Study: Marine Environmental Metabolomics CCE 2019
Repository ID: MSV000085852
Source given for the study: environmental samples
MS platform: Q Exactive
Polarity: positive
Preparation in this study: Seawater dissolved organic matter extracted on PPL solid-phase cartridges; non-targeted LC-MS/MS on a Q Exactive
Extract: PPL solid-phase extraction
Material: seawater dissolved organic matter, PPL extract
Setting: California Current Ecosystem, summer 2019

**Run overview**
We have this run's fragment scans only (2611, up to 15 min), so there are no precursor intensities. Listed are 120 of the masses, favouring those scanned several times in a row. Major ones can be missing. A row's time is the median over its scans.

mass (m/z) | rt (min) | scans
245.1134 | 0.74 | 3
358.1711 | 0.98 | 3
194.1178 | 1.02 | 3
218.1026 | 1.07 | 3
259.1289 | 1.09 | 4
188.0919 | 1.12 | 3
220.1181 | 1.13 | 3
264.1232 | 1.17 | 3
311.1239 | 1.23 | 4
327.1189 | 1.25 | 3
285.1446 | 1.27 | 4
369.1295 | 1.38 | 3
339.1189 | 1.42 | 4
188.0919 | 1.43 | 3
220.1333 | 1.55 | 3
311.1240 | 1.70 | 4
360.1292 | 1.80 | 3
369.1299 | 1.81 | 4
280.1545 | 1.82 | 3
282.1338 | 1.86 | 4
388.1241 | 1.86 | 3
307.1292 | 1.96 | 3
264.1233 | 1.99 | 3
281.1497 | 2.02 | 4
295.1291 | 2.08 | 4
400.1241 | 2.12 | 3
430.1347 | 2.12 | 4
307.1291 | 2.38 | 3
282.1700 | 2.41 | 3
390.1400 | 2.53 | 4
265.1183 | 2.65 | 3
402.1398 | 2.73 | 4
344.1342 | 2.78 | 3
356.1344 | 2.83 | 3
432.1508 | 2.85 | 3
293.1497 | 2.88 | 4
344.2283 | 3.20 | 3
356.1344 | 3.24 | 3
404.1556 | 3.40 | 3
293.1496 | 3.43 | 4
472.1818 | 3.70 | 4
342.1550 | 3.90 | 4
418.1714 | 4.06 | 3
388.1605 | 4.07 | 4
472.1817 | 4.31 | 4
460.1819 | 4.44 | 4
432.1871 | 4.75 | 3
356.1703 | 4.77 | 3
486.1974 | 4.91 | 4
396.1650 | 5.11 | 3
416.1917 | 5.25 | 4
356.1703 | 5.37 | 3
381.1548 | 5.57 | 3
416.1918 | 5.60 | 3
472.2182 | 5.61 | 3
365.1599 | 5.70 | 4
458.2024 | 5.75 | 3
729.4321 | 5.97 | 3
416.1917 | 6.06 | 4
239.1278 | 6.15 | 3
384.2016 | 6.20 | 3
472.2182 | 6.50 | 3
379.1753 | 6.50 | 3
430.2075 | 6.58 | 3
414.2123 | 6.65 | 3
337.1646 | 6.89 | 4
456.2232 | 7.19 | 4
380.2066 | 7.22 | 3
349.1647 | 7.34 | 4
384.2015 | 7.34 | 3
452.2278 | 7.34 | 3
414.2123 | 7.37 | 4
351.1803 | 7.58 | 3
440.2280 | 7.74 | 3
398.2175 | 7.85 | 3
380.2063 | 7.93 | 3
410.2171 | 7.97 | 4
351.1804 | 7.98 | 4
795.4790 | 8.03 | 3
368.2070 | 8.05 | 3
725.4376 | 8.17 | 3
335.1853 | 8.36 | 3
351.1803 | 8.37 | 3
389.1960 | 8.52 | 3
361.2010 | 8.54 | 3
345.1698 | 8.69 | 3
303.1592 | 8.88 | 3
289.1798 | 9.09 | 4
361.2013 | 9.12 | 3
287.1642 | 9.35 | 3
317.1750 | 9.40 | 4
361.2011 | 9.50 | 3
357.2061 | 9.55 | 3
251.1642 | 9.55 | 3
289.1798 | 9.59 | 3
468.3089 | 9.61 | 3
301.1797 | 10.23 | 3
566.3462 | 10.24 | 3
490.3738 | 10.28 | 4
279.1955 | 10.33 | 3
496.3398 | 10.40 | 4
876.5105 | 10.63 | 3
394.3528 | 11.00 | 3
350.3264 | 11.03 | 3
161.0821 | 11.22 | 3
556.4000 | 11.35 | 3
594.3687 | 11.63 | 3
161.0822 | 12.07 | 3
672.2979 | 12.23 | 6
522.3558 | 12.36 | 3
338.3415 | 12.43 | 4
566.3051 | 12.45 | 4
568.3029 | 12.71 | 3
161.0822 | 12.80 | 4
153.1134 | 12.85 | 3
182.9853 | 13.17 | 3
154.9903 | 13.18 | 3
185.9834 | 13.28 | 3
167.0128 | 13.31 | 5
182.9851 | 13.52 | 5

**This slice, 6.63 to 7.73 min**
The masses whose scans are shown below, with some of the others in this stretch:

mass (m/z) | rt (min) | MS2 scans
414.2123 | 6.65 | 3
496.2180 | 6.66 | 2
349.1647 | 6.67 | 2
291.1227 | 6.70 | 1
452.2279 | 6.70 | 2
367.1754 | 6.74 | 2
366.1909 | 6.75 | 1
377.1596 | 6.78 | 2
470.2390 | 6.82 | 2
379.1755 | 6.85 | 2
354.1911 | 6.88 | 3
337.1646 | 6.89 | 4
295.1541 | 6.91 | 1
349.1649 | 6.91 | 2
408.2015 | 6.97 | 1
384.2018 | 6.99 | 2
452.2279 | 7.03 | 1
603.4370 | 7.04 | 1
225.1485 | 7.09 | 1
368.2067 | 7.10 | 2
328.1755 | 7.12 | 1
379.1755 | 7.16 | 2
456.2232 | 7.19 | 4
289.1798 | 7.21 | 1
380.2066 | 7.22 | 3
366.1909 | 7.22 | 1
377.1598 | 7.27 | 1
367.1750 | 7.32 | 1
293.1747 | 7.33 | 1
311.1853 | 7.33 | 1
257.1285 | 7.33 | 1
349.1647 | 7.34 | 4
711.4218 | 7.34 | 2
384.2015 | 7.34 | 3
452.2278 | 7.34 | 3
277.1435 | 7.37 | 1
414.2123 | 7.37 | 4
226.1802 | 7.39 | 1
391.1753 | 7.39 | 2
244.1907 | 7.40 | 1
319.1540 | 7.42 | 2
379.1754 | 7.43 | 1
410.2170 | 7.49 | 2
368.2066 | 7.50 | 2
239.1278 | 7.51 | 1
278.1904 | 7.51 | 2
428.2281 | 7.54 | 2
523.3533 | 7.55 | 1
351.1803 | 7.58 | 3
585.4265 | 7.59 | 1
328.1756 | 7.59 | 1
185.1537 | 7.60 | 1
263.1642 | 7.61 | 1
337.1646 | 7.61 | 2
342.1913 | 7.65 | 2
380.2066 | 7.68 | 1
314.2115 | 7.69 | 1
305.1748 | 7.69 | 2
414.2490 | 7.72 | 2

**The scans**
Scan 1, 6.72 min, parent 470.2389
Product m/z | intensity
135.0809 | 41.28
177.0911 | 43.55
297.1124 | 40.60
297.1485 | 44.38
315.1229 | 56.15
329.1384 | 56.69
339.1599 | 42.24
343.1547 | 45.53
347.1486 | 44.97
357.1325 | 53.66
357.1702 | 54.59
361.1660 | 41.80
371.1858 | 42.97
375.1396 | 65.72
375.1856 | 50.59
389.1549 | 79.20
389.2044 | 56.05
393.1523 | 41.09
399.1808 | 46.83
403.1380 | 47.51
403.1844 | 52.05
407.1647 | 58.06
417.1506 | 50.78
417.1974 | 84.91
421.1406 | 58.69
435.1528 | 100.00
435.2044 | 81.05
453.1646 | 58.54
Composition C23H36NO9+; not identified further.

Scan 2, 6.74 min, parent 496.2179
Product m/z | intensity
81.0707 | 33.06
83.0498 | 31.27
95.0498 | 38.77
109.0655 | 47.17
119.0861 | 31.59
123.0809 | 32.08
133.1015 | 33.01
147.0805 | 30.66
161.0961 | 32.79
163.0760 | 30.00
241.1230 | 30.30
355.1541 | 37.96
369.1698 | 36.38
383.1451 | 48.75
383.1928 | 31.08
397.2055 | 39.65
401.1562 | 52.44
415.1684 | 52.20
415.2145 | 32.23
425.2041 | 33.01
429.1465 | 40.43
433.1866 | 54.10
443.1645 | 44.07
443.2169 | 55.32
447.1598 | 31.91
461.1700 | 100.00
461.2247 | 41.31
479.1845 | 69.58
Composition C24H34NO10+; not identified further.

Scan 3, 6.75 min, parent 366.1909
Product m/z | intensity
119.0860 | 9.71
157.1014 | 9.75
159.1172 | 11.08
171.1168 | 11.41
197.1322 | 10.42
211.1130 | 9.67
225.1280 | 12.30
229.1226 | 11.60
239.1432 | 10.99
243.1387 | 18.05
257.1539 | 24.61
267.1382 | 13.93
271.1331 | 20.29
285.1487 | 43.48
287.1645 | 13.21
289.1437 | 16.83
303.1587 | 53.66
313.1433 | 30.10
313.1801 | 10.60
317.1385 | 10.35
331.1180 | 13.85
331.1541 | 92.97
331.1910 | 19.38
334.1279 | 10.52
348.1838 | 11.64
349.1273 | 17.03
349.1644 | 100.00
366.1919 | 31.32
Ion C19H28NO6+, likely [M+NH4]+ of C19H24O6; structure open.

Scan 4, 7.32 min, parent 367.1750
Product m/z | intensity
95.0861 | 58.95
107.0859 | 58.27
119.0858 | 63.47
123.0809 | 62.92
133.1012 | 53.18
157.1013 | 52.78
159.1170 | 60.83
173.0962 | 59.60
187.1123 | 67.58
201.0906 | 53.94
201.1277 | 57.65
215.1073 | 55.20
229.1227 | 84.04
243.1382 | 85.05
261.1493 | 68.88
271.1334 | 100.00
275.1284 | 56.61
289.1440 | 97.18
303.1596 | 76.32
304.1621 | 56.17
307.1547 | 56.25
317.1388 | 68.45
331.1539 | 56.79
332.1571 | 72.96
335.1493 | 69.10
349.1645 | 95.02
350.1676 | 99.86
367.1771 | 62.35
Composition C19H27O7+; not identified further.
Peak formulas, by exact mass: 95.0861: C7H11+; 107.0859: C8H11+; 119.0858: C9H11+; 123.0809: C8H11O+; 157.1013: C12H13+; 159.1170: C12H15+; 173.0962: C12H13O+; 187.1123: C13H15O+; 201.1277: C14H17O+; 215.1073: C14H15O2+; 229.1227: C15H17O2+; 243.1382: C16H19O2+; 261.1493: C16H21O3+; 271.1334: C17H19O3+; 275.1284: C16H19O4+ (C3H8O3 lost); 289.1440: C17H21O4+ (C2H6O3 lost); 303.1596: C18H23O4+ (CH2O2 + H2O lost); 307.1547: C17H23O5+ (C2H4O2 lost); 317.1388: C18H21O5+; 335.1493: C18H23O6+ (CH4O lost); 367.1771: precursor

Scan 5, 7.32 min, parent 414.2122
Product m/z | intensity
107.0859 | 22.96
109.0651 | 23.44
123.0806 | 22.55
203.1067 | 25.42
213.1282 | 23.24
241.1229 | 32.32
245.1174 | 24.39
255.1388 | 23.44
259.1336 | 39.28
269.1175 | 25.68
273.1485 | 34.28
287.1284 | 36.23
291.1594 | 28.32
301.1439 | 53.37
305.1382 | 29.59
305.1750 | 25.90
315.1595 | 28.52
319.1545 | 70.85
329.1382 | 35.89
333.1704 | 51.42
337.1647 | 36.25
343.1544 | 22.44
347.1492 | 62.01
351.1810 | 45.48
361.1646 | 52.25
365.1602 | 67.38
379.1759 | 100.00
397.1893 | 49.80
Ion C20H32NO8+, likely [M+NH4]+ of C20H28O8; structure open.
Peak formulas, by exact mass: 107.0859: C8H11+; 109.0651: C7H9O+; 123.0806: C8H11O+; 203.1067: C13H15O2+; 213.1282: C15H17O+; 255.1388: C17H19O2+; 269.1175: C17H17O3+; 287.1284: C17H19O4+; 291.1594: C17H23O4+; 301.1439: C18H21O4+; 305.1750: C18H25O4+; 315.1595: C19H23O4+; 319.1545: C18H23O5+; 333.1704: C19H25O5+; 343.1544: C20H23O5+; 351.1810: C19H27O6+ (CH5NO2 lost); 365.1602: C19H25O7+; 379.1759: C20H27O7+ (H2O + NH3 lost)

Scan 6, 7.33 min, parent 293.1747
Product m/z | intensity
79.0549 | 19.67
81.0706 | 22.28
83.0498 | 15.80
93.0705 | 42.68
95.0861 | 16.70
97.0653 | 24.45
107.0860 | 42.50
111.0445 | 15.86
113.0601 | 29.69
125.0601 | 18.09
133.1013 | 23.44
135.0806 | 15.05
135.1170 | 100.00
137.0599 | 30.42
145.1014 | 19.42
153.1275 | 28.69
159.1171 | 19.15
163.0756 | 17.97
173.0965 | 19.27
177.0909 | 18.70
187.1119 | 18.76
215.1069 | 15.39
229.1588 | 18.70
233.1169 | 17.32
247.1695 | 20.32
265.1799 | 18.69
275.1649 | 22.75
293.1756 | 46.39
Composition C17H25O4+; not identified further.
Peak formulas, by exact mass: 79.0549: C6H7+; 81.0706: C6H9+; 83.0498: C5H7O+; 93.0705: C7H9+; 95.0861: C7H11+; 97.0653: C6H9O+; 107.0860: C8H11+; 111.0445: C6H7O2+; 113.0601: C6H9O2+; 125.0601: C7H9O2+; 135.0806: C9H11O+; 135.1170: C10H15+; 137.0599: C8H9O2+; 153.1275: C10H17O+; 159.1171: C12H15+; 163.0756: C10H11O2+; 173.0965: C12H13O+; 177.0909: C11H13O2+; 187.1119: C13H15O+; 215.1069: C14H15O2+; 229.1588: C16H21O+ (CH2O2 + H2O lost); 247.1695: C16H23O2+ (CH2O2 lost); 265.1799: C16H25O3+ (CO lost); 275.1649: C17H23O3+ (H2O lost); 293.1756: precursor

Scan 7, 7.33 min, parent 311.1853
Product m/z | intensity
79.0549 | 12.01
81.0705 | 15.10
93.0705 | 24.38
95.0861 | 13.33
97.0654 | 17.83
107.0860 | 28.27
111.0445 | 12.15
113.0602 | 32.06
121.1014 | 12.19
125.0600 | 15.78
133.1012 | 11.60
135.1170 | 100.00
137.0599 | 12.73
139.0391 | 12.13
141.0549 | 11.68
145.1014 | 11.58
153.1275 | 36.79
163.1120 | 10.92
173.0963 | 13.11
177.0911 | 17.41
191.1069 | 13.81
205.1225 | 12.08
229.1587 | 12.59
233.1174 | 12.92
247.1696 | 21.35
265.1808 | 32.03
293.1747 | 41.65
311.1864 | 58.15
Composition C17H27O5+; not identified further.
Peak formulas, by exact mass: 79.0549: C6H7+; 81.0705: C6H9+; 93.0705: C7H9+; 95.0861: C7H11+; 97.0654: C6H9O+; 107.0860: C8H11+; 111.0445: C6H7O2+; 113.0602: C6H9O2+; 121.1014: C9H13+; 125.0600: C7H9O2+; 135.1170: C10H15+; 137.0599: C8H9O2+; 139.0391: C7H7O3+; 141.0549: C7H9O3+; 153.1275: C10H17O+; 163.1120: C11H15O+; 177.0911: C11H13O2+; 191.1069: C12H15O2+; 205.1225: C13H17O2+; 229.1587: C16H21O+; 233.1174: C14H17O3+; 247.1696: C16H23O2+ (CH2O2 + H2O lost); 265.1808: C16H25O3+ (CH2O2 lost); 311.1864: precursor

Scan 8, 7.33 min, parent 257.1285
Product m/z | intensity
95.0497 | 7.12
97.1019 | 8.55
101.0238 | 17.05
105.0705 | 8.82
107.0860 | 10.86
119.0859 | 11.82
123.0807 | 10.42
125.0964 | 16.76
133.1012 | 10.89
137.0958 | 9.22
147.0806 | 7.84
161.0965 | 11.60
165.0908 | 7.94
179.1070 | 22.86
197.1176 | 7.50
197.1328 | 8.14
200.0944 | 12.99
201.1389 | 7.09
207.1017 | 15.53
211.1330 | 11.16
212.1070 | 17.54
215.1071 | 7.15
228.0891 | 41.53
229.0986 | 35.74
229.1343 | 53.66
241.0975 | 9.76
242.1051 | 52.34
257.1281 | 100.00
Composition C15H17N2O2+; not identified further.
Peak formulas, by exact mass: 95.0497: C6H7O+; 97.1019: C7H13+; 105.0705: C8H9+; 107.0860: C8H11+; 119.0859: C9H11+; 123.0807: C8H11O+; 125.0964: C8H13O+; 137.0958: C9H13O+; 147.0806: C10H11O+; 161.0965: C11H13O+ (C4H4N2O lost); 165.0908: C10H13O2+ (C5H4N2 lost); 179.1070: C11H15O2+ (C4H2N2 lost); 200.0944: C12H12N2O+•; 201.1389: C13H17N2+ (C2O2 lost); 212.1070: C14H14NO+ (CH3NO lost); 215.1071: C14H15O2+ (CH2N2 lost); 229.0986: C13H13N2O2+ (C2H4 lost); 229.1343: C14H17N2O+ (CO lost); 241.0975: C14H13N2O2+ (CH4 lost); 242.1051: C14H14N2O2+•; 257.1281: precursor

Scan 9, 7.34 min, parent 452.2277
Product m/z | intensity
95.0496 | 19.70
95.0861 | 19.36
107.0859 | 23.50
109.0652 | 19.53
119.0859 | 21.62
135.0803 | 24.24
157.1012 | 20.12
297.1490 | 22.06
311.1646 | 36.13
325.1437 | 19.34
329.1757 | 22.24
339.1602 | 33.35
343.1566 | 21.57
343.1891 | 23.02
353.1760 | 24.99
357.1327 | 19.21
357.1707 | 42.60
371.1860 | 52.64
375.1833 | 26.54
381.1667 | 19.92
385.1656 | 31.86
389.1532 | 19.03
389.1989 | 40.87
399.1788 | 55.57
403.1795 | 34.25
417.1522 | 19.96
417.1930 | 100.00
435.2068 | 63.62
Ion C23H34NO8+, likely [M+NH4]+ of C23H30O8; structure open.
Peak formulas, by exact mass: 95.0496: C6H7O+; 95.0861: C7H11+; 107.0859: C8H11+; 109.0652: C7H9O+; 119.0859: C9H11+; 135.0803: C9H11O+; 157.1012: C12H13+; 311.1646: C20H23O3+; 325.1437: C20H21O4+; 329.1757: C20H25O4+; 339.1602: C21H23O4+; 353.1760: C22H25O4+; 357.1707: C21H25O5+; 371.1860: C22H27O5+; 385.1656: C22H25O6+; 417.1930: C23H29O7+ (H2O + NH3 lost)

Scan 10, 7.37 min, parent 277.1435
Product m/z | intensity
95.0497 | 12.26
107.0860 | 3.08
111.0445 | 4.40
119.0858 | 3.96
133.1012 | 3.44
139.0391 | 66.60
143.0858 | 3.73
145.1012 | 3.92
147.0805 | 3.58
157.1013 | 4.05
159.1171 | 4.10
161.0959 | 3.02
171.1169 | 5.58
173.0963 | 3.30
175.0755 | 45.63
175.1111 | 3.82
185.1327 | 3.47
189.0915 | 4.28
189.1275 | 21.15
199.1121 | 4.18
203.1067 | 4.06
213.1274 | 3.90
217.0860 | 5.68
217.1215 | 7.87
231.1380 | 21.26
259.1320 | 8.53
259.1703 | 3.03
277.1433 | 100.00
Composition C16H21O4+; not identified further.
Peak formulas, by exact mass: 95.0497: C6H7O+; 107.0860: C8H11+; 111.0445: C6H7O2+; 119.0858: C9H11+; 139.0391: C7H7O3+; 143.0858: C11H11+; 147.0805: C10H11O+; 157.1013: C12H13+; 159.1171: C12H15+; 161.0959: C11H13O+; 171.1169: C13H15+; 173.0963: C12H13O+; 175.0755: C11H11O2+; 185.1327: C14H17+ (C2H4O4 lost); 189.0915: C12H13O2+ (C4H8O2 lost); 189.1275: C13H17O+ (C3H4O3 lost); 199.1121: C14H15O+ (C2H6O3 lost); 203.1067: C13H15O2+ (C3H6O2 lost); 213.1274: C15H17O+ (CH2O2 + H2O lost); 217.0860: C13H13O3+ (C3H8O lost); 231.1380: C15H19O2+ (CH2O2 lost); 277.1433: precursor

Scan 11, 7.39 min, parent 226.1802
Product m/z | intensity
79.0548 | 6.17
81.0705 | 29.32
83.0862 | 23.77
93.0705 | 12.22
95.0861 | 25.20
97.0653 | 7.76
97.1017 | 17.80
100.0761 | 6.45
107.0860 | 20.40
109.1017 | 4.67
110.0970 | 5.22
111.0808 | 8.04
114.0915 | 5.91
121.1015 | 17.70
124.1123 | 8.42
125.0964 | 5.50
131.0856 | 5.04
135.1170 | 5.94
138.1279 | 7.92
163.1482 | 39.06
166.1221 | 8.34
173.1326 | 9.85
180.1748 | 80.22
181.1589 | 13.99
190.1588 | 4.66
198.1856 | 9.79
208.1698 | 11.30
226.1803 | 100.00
Composition C13H24NO2+; not identified further.
Peak formulas, by exact mass: 79.0548: C6H7+; 81.0705: C6H9+; 83.0862: C6H11+; 93.0705: C7H9+; 95.0861: C7H11+; 97.0653: C6H9O+; 97.1017: C7H13+; 100.0761: C5H10NO+; 107.0860: C8H11+; 109.1017: C8H13+; 110.0970: C7H12N+; 111.0808: C7H11O+; 114.0915: C6H12NO+; 121.1015: C9H13+; 124.1123: C8H14N+; 125.0964: C8H13O+; 131.0856: C10H11+; 135.1170: C10H15+ (C3H9NO2 lost); 138.1279: C9H16N+ (C4H8O2 lost); 163.1482: C12H19+ (CH5NO2 lost); 173.1326: C13H17+ (2 H2O + NH3 lost); 180.1748: C12H22N+ (CH2O2 lost); 181.1589: C12H21O+ (CH3NO lost); 190.1588: C13H20N+ (2 H2O lost); 198.1856: C12H24NO+ (CO lost); 208.1698: C13H22NO+ (H2O lost); 226.1803: precursor
Ranked candidates: 13-amino-13-oxotridecanoic acid, NC(=O)CCCCCCCCCCCC(=O)O as [M+H-H2O]+ (in silico): 9%; azacyclotetradecane-2,14-dione, O=C1CCCCCCCCCCCC(=O)N1 as [M+H]+: 3%; 12-(methylamino)-12-oxododecanoic acid, CNC(=O)CCCCCCCCCCC(=O)O as [M+H-H2O]+: 3%; other: 85%

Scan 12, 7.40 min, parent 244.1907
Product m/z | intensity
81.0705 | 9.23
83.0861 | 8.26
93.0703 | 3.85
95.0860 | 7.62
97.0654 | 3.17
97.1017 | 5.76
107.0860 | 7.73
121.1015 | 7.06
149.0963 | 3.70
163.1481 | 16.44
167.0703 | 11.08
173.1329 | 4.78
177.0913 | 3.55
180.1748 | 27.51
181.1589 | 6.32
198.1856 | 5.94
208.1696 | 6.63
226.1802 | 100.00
Ion C13H26NO3+, likely [M+H]+ of C13H25NO3; structure open. Likely class: Fatty Acyls.
Peak formulas, by exact mass: 81.0705: C6H9+; 83.0861: C6H11+; 95.0860: C7H11+; 97.1017: C7H13+; 107.0860: C8H11+; 121.1015: C9H13+; 163.1481: C12H19+; 173.1329: C13H17+; 180.1748: C12H22N+ (CH2O2 + H2O lost); 181.1589: C12H21O+ (CH5NO2 lost); 198.1856: C12H24NO+ (CH2O2 lost); 208.1696: C13H22NO+ (2 H2O lost); 226.1802: C13H24NO2+ (H2O lost)
Ranked candidates for C13H25NO3 [M+H]+: 13-amino-13-oxotridecanoic acid, NC(=O)CCCCCCCCCCCC(=O)O (in silico): 21%; other: 79%

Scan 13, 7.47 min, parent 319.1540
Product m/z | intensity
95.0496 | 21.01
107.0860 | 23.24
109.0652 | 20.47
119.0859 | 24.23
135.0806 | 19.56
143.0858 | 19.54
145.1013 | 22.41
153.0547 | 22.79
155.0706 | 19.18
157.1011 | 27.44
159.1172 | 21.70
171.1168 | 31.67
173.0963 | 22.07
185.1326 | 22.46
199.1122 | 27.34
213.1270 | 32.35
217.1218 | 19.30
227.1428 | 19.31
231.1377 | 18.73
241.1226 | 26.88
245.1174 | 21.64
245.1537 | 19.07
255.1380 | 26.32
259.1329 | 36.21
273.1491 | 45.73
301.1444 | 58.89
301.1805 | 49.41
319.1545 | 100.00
Composition C18H23O5+; not identified further.
Peak formulas, by exact mass: 95.0496: C6H7O+; 107.0860: C8H11+; 109.0652: C7H9O+; 119.0859: C9H11+; 135.0806: C9H11O+; 143.0858: C11H11+; 153.0547: C8H9O3+; 155.0706: C8H11O3+; 157.1011: C12H13+; 159.1172: C12H15+; 171.1168: C13H15+; 173.0963: C12H13O+; 185.1326: C14H17+; 199.1122: C14H15O+; 241.1226: C16H17O2+ (C2H6O3 lost); 245.1174: C15H17O3+ (C3H6O2 lost); 245.1537: C16H21O2+ (C2H2O3 lost); 255.1380: C17H19O2+ (CH2O2 + H2O lost); 273.1491: C17H21O3+ (CH2O2 lost); 301.1444: C18H21O4+ (H2O lost); 319.1545: precursor
Ranked candidates for C18H22O5 [M+H]+: Laurycolactone A, CC1=CC(=O)C2(C)C1CC(=O)C1(C)C3C(=O)OC(C3C)C(O)C21: 7%; CC12OC34CC5CC3C3OC(=O)CC6CCCC(O1)(C4C5)C63O2: 3%; other: 90%

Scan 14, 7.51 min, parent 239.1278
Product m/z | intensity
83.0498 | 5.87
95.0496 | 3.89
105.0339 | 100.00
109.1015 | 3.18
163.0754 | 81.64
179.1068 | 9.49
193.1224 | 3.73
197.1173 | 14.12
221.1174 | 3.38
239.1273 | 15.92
Ion C13H19O4+, likely [M+H]+ of C13H18O4; structure open. Likely class: Benzene and substituted derivatives.
Peak formulas, by exact mass: 83.0498: C5H7O+; 105.0339: C7H5O+; 163.0754: C10H11O2+ (C3H8O2 lost); 179.1068: C11H15O2+ (C2H4O2 lost); 197.1173: C11H17O3+ (C2H2O lost); 239.1273: precursor

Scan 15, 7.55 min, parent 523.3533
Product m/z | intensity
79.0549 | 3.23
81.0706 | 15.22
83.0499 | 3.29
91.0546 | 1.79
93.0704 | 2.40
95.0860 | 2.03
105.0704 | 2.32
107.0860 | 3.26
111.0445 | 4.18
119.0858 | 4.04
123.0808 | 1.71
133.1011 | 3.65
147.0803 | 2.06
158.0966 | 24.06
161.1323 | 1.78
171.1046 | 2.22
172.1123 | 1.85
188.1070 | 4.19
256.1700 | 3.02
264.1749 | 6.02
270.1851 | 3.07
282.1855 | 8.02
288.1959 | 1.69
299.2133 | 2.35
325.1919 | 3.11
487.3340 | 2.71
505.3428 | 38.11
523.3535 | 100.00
Composition C32H47N2O4+; not identified further.
Peak formulas, by exact mass: 79.0549: C6H7+; 81.0706: C6H9+; 83.0499: C5H7O+; 91.0546: C7H7+; 93.0704: C7H9+; 95.0860: C7H11+; 105.0704: C8H9+; 107.0860: C8H11+; 111.0445: C6H7O2+; 119.0858: C9H11+; 123.0808: C8H11O+; 147.0803: C10H11O+; 158.0966: C11H12N+; 161.1323: C12H17+; 172.1123: C12H14N+; 188.1070: C12H14NO+; 256.1700: C17H22NO+; 264.1749: C19H22N+; 282.1855: C19H24NO+; 299.2133: C19H27N2O+; 325.1919: C20H25N2O2+; 487.3340: C32H43N2O2+ (2 H2O lost); 523.3535: precursor

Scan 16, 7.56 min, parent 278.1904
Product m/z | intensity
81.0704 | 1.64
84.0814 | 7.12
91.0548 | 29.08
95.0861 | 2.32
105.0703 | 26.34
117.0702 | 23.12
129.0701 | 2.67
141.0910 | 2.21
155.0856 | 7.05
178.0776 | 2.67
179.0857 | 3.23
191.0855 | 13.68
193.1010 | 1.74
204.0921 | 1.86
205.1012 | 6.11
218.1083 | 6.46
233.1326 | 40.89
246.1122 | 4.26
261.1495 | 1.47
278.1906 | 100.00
Composition C20H24N+; not identified further.
Peak formulas, by exact mass: 81.0704: C6H9+; 84.0814: C5H10N+; 91.0548: C7H7+; 95.0861: C7H11+; 105.0703: C8H9+; 117.0702: C9H9+; 129.0701: C10H9+; 155.0856: C12H11+; 179.0857: C14H11+ (C6H13N lost); 191.0855: C15H11+ (C5H13N lost); 193.1010: C15H13+ (C5H11N lost); 205.1012: C16H13+ (C4H11N lost); 233.1326: C18H17+ (C2H7N lost); 278.1906: precursor

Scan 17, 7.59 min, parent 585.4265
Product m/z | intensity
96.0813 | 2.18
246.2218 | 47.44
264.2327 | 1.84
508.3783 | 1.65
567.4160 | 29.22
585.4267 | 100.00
Composition C35H57N2O5+; not identified further.
Peak formulas, by exact mass: 96.0813: C6H10N+; 246.2218: C17H28N+; 585.4267: precursor

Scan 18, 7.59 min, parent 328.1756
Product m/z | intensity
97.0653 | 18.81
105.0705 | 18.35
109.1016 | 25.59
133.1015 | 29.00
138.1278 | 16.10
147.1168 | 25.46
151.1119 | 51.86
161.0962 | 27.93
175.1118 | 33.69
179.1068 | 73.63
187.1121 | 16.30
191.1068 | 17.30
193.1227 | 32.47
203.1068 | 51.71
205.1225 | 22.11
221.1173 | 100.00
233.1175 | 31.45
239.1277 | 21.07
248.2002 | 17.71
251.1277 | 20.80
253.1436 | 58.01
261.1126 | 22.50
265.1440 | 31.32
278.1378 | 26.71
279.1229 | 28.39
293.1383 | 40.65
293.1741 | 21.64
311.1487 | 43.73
Composition C16H26NO6+; not identified further.
Peak formulas, by exact mass: 97.0653: C6H9O+; 105.0705: C8H9+; 109.1016: C8H13+; 147.1168: C11H15+; 151.1119: C10H15O+; 161.0962: C11H13O+; 175.1118: C12H15O+; 179.1068: C11H15O2+; 187.1121: C13H15O+; 191.1068: C12H15O2+; 193.1227: C12H17O2+; 203.1068: C13H15O2+; 205.1225: C13H17O2+; 221.1173: C13H17O3+; 233.1175: C14H17O3+; 253.1436: C14H21O4+ (C2H5NO2 lost); 261.1126: C15H17O4+; 265.1440: C15H21O4+ (CH5NO2 lost); 279.1229: C15H19O5+

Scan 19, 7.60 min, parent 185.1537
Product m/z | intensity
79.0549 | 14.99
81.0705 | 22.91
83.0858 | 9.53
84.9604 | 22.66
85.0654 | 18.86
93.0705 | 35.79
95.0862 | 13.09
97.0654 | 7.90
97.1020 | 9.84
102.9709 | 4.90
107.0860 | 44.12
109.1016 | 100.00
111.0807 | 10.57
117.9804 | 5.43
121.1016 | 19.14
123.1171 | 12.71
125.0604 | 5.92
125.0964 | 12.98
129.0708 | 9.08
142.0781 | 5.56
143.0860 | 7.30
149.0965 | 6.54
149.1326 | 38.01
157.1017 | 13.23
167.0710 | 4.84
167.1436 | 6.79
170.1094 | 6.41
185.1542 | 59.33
Ion C11H21O2+, likely [M+H]+ of C11H20O2; structure open.
Peak formulas, by exact mass: 79.0549: C6H7+; 81.0705: C6H9+; 83.0858: C6H11+; 85.0654: C5H9O+; 93.0705: C7H9+; 95.0862: C7H11+ (C4H10O2 lost); 97.0654: C6H9O+ (C5H12O lost); 97.1020: C7H13+ (C4H8O2 lost); 107.0860: C8H11+; 109.1016: C8H13+ (C3H8O2 lost); 111.0807: C7H11O+ (C4H10O lost); 121.1016: C9H13+; 123.1171: C9H15+ (C2H6O2 lost); 125.0964: C8H13O+ (C3H8O lost); 149.1326: C11H17+ (2 H2O lost); 167.1436: C11H19O+ (H2O lost); 185.1542: precursor

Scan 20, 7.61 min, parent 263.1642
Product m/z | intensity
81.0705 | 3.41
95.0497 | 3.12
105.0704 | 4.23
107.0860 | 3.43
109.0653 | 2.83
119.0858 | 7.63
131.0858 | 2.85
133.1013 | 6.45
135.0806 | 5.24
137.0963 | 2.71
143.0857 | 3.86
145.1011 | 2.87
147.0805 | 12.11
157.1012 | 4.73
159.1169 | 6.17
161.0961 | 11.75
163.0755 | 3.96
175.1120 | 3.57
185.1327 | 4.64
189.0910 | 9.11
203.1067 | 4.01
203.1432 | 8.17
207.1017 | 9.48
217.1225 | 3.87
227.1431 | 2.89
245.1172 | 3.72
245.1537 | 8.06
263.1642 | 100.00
Composition C16H23O3+; not identified further.
Peak formulas, by exact mass: 81.0705: C6H9+; 95.0497: C6H7O+; 105.0704: C8H9+; 107.0860: C8H11+; 109.0653: C7H9O+; 119.0858: C9H11+; 131.0858: C10H11+; 135.0806: C9H11O+; 137.0963: C9H13O+; 143.0857: C11H11+; 147.0805: C10H11O+; 157.1012: C12H13+; 159.1169: C12H15+; 161.0961: C11H13O+; 163.0755: C10H11O2+; 175.1120: C12H15O+ (C4H8O2 lost); 185.1327: C14H17+ (C2H6O3 lost); 189.0910: C12H13O2+ (C4H10O lost); 203.1067: C13H15O2+ (C3H8O lost); 203.1432: C14H19O+ (C2H4O2 lost); 207.1017: C12H15O3+ (C4H8 lost); 217.1225: C14H17O2+ (C2H6O lost); 227.1431: C16H19O+ (2 H2O lost); 245.1537: C16H21O2+ (H2O lost); 263.1642: precursor

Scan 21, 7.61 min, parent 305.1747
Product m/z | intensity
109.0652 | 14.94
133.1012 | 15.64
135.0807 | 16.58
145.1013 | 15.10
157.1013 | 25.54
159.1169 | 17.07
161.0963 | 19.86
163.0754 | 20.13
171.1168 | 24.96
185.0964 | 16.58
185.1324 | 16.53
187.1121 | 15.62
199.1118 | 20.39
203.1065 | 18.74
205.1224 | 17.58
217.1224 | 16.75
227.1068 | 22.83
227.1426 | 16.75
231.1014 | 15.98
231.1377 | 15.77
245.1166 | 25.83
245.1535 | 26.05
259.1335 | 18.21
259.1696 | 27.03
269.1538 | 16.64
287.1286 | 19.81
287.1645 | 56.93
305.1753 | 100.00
Composition C18H25O4+; not identified further.
Peak formulas, by exact mass: 109.0652: C7H9O+; 135.0807: C9H11O+; 157.1013: C12H13+; 159.1169: C12H15+; 161.0963: C11H13O+; 163.0754: C10H11O2+; 171.1168: C13H15+; 185.0964: C13H13O+; 185.1324: C14H17+; 187.1121: C13H15O+; 199.1118: C14H15O+; 203.1065: C13H15O2+; 205.1224: C13H17O2+; 217.1224: C14H17O2+ (C4H8O2 lost); 227.1068: C15H15O2+; 259.1335: C16H19O3+ (C2H6O lost); 259.1696: C17H23O2+ (CH2O2 lost); 269.1538: C18H21O2+ (2 H2O lost); 287.1645: C18H23O3+ (H2O lost); 305.1753: precursor

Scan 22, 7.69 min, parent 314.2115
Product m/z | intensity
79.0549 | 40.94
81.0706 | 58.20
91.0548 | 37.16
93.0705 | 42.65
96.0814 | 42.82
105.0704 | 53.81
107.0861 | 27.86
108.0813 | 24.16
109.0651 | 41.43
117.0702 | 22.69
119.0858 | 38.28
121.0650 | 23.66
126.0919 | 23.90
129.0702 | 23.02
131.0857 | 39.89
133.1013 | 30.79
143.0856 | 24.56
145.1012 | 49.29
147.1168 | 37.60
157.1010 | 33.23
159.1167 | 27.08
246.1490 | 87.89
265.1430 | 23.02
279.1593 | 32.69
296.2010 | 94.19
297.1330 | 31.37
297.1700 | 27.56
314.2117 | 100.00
Composition C20H28NO2+; not identified further.
Peak formulas, by exact mass: 79.0549: C6H7+; 81.0706: C6H9+; 91.0548: C7H7+; 93.0705: C7H9+; 96.0814: C6H10N+; 105.0704: C8H9+; 107.0861: C8H11+; 108.0813: C7H10N+; 109.0651: C7H9O+; 117.0702: C9H9+; 119.0858: C9H11+; 121.0650: C8H9O+; 126.0919: C7H12NO+; 129.0702: C10H9+; 131.0857: C10H11+; 143.0856: C11H11+; 147.1168: C11H15+; 157.1010: C12H13+; 159.1167: C12H15+; 246.1490: C15H20NO2+ (C5H8 lost); 314.2117: precursor

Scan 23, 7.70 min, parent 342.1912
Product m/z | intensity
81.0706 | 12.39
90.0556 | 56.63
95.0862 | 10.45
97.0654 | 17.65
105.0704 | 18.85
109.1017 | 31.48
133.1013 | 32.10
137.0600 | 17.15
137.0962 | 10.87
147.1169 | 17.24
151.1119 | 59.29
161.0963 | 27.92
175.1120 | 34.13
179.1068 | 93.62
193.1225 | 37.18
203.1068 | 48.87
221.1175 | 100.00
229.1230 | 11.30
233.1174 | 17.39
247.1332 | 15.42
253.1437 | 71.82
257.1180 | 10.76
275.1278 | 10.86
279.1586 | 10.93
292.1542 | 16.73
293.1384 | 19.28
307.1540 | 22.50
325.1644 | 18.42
Composition C17H28NO6+; not identified further.
Peak formulas, by exact mass: 81.0706: C6H9+; 90.0556: C3H8NO2+; 95.0862: C7H11+; 97.0654: C6H9O+; 105.0704: C8H9+; 109.1017: C8H13+; 137.0600: C8H9O2+; 137.0962: C9H13O+; 147.1169: C11H15+; 151.1119: C10H15O+; 161.0963: C11H13O+; 175.1120: C12H15O+; 179.1068: C11H15O2+; 193.1225: C12H17O2+; 221.1175: C13H17O3+; 229.1230: C15H17O2+; 233.1174: C14H17O3+; 247.1332: C15H19O3+; 253.1437: C14H21O4+ (C3H7NO2 lost); 257.1180: C16H17O3+

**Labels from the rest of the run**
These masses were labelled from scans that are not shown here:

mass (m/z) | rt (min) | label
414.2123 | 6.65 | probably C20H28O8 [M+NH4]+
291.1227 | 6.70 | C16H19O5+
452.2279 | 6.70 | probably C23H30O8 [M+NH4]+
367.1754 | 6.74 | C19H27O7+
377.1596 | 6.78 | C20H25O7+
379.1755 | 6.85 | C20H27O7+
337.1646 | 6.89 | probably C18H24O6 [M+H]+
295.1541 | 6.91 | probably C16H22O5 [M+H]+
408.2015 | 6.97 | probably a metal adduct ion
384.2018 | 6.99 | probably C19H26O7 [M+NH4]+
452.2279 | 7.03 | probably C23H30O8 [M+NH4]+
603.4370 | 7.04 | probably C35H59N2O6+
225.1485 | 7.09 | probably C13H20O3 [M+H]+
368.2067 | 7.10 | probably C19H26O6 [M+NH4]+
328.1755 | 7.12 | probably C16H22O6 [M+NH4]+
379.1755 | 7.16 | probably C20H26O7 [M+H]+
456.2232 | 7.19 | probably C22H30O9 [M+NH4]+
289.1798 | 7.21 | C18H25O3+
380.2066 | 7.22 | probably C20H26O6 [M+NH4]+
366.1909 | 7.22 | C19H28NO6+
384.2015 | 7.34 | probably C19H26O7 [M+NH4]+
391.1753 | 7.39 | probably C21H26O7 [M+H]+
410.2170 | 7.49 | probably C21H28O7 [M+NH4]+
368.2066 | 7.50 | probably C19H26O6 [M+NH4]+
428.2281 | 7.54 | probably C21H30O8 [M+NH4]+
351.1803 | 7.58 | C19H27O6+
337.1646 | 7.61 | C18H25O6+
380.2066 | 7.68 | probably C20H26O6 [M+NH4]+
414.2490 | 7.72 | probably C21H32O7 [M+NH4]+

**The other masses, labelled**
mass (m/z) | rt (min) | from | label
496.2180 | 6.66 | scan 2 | probably C24H34NO10+
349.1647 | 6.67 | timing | probably [M+H]+ of the molecule that gives 366.1909 (C19H24O6)
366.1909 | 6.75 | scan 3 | probably C19H24O6 [M+NH4]+
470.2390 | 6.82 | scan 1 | probably C23H36NO9+
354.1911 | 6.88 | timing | probably [M+NH4]+ of the molecule that gives 337.1646 (C18H24O6)
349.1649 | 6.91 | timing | probably [M+H-H2O]+ of the molecule that gives 384.2018 (C19H26O7)
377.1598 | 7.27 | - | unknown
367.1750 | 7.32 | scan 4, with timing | probably [M+H]+ of the molecule that gives 384.2015 (C19H26O7)
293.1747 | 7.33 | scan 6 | C17H25O4+
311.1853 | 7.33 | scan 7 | C17H27O5+
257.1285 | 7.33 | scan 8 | C15H17N2O2+
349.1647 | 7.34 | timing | probably [M+H-H2O]+ of the molecule that gives 384.2015 (C19H26O7)
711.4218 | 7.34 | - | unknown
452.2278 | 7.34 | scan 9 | probably C23H30O8 [M+NH4]+
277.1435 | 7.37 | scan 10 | C16H21O4+
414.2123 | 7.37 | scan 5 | probably C20H28O8 [M+NH4]+
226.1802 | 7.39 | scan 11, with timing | probably [M+H-H2O]+ of the molecule that gives 244.1907 (C13H25NO3)
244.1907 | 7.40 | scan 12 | probably C13H25NO3 [M+H]+
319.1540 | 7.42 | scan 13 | C18H23O5+
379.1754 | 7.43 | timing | probably [M+H-H2O]+ of the molecule that gives 414.2123 (C20H28O8)
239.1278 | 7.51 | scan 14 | probably C13H18O4 [M+H]+
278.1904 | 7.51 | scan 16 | C20H24N+
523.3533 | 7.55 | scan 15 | C32H47N2O4+
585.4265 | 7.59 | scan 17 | C35H57N2O5+
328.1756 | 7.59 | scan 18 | C16H26NO6+
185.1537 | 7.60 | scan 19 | probably C11H20O2 [M+H]+
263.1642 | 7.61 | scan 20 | C16H23O3+
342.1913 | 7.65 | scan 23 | C17H28NO6+
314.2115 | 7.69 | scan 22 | C20H28NO2+
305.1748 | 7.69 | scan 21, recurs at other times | C18H25O4+ (perhaps background, or a peak's tail)

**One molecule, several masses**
- At 6.75 min, 2 masses probably come from one molecule, C19H24O6: 366.1909 [M+NH4]+ and 349.1647 [M+H]+.
- At 6.89 min, 2 masses probably come from one molecule, C18H24O6: 337.1646 [M+H]+ and 354.1911 [M+NH4]+.
- At 6.99 min, 2 masses probably come from one molecule, C19H26O7: 384.2018 [M+NH4]+ and 349.1649 [M+H-H2O]+.
- At 7.34 min, 3 masses probably come from one molecule, C19H26O7: 384.2015 [M+NH4]+, 367.1750 [M+H]+ and 349.1647 [M+H-H2O]+.
- At 7.37 min, 2 masses probably come from one molecule, C20H28O8: 414.2123 [M+NH4]+ and 379.1754 [M+H-H2O]+.
- At 7.40 min, 2 masses probably come from one molecule, C13H25NO3: 244.1907 [M+H]+ and 226.1802 [M+H-H2O]+.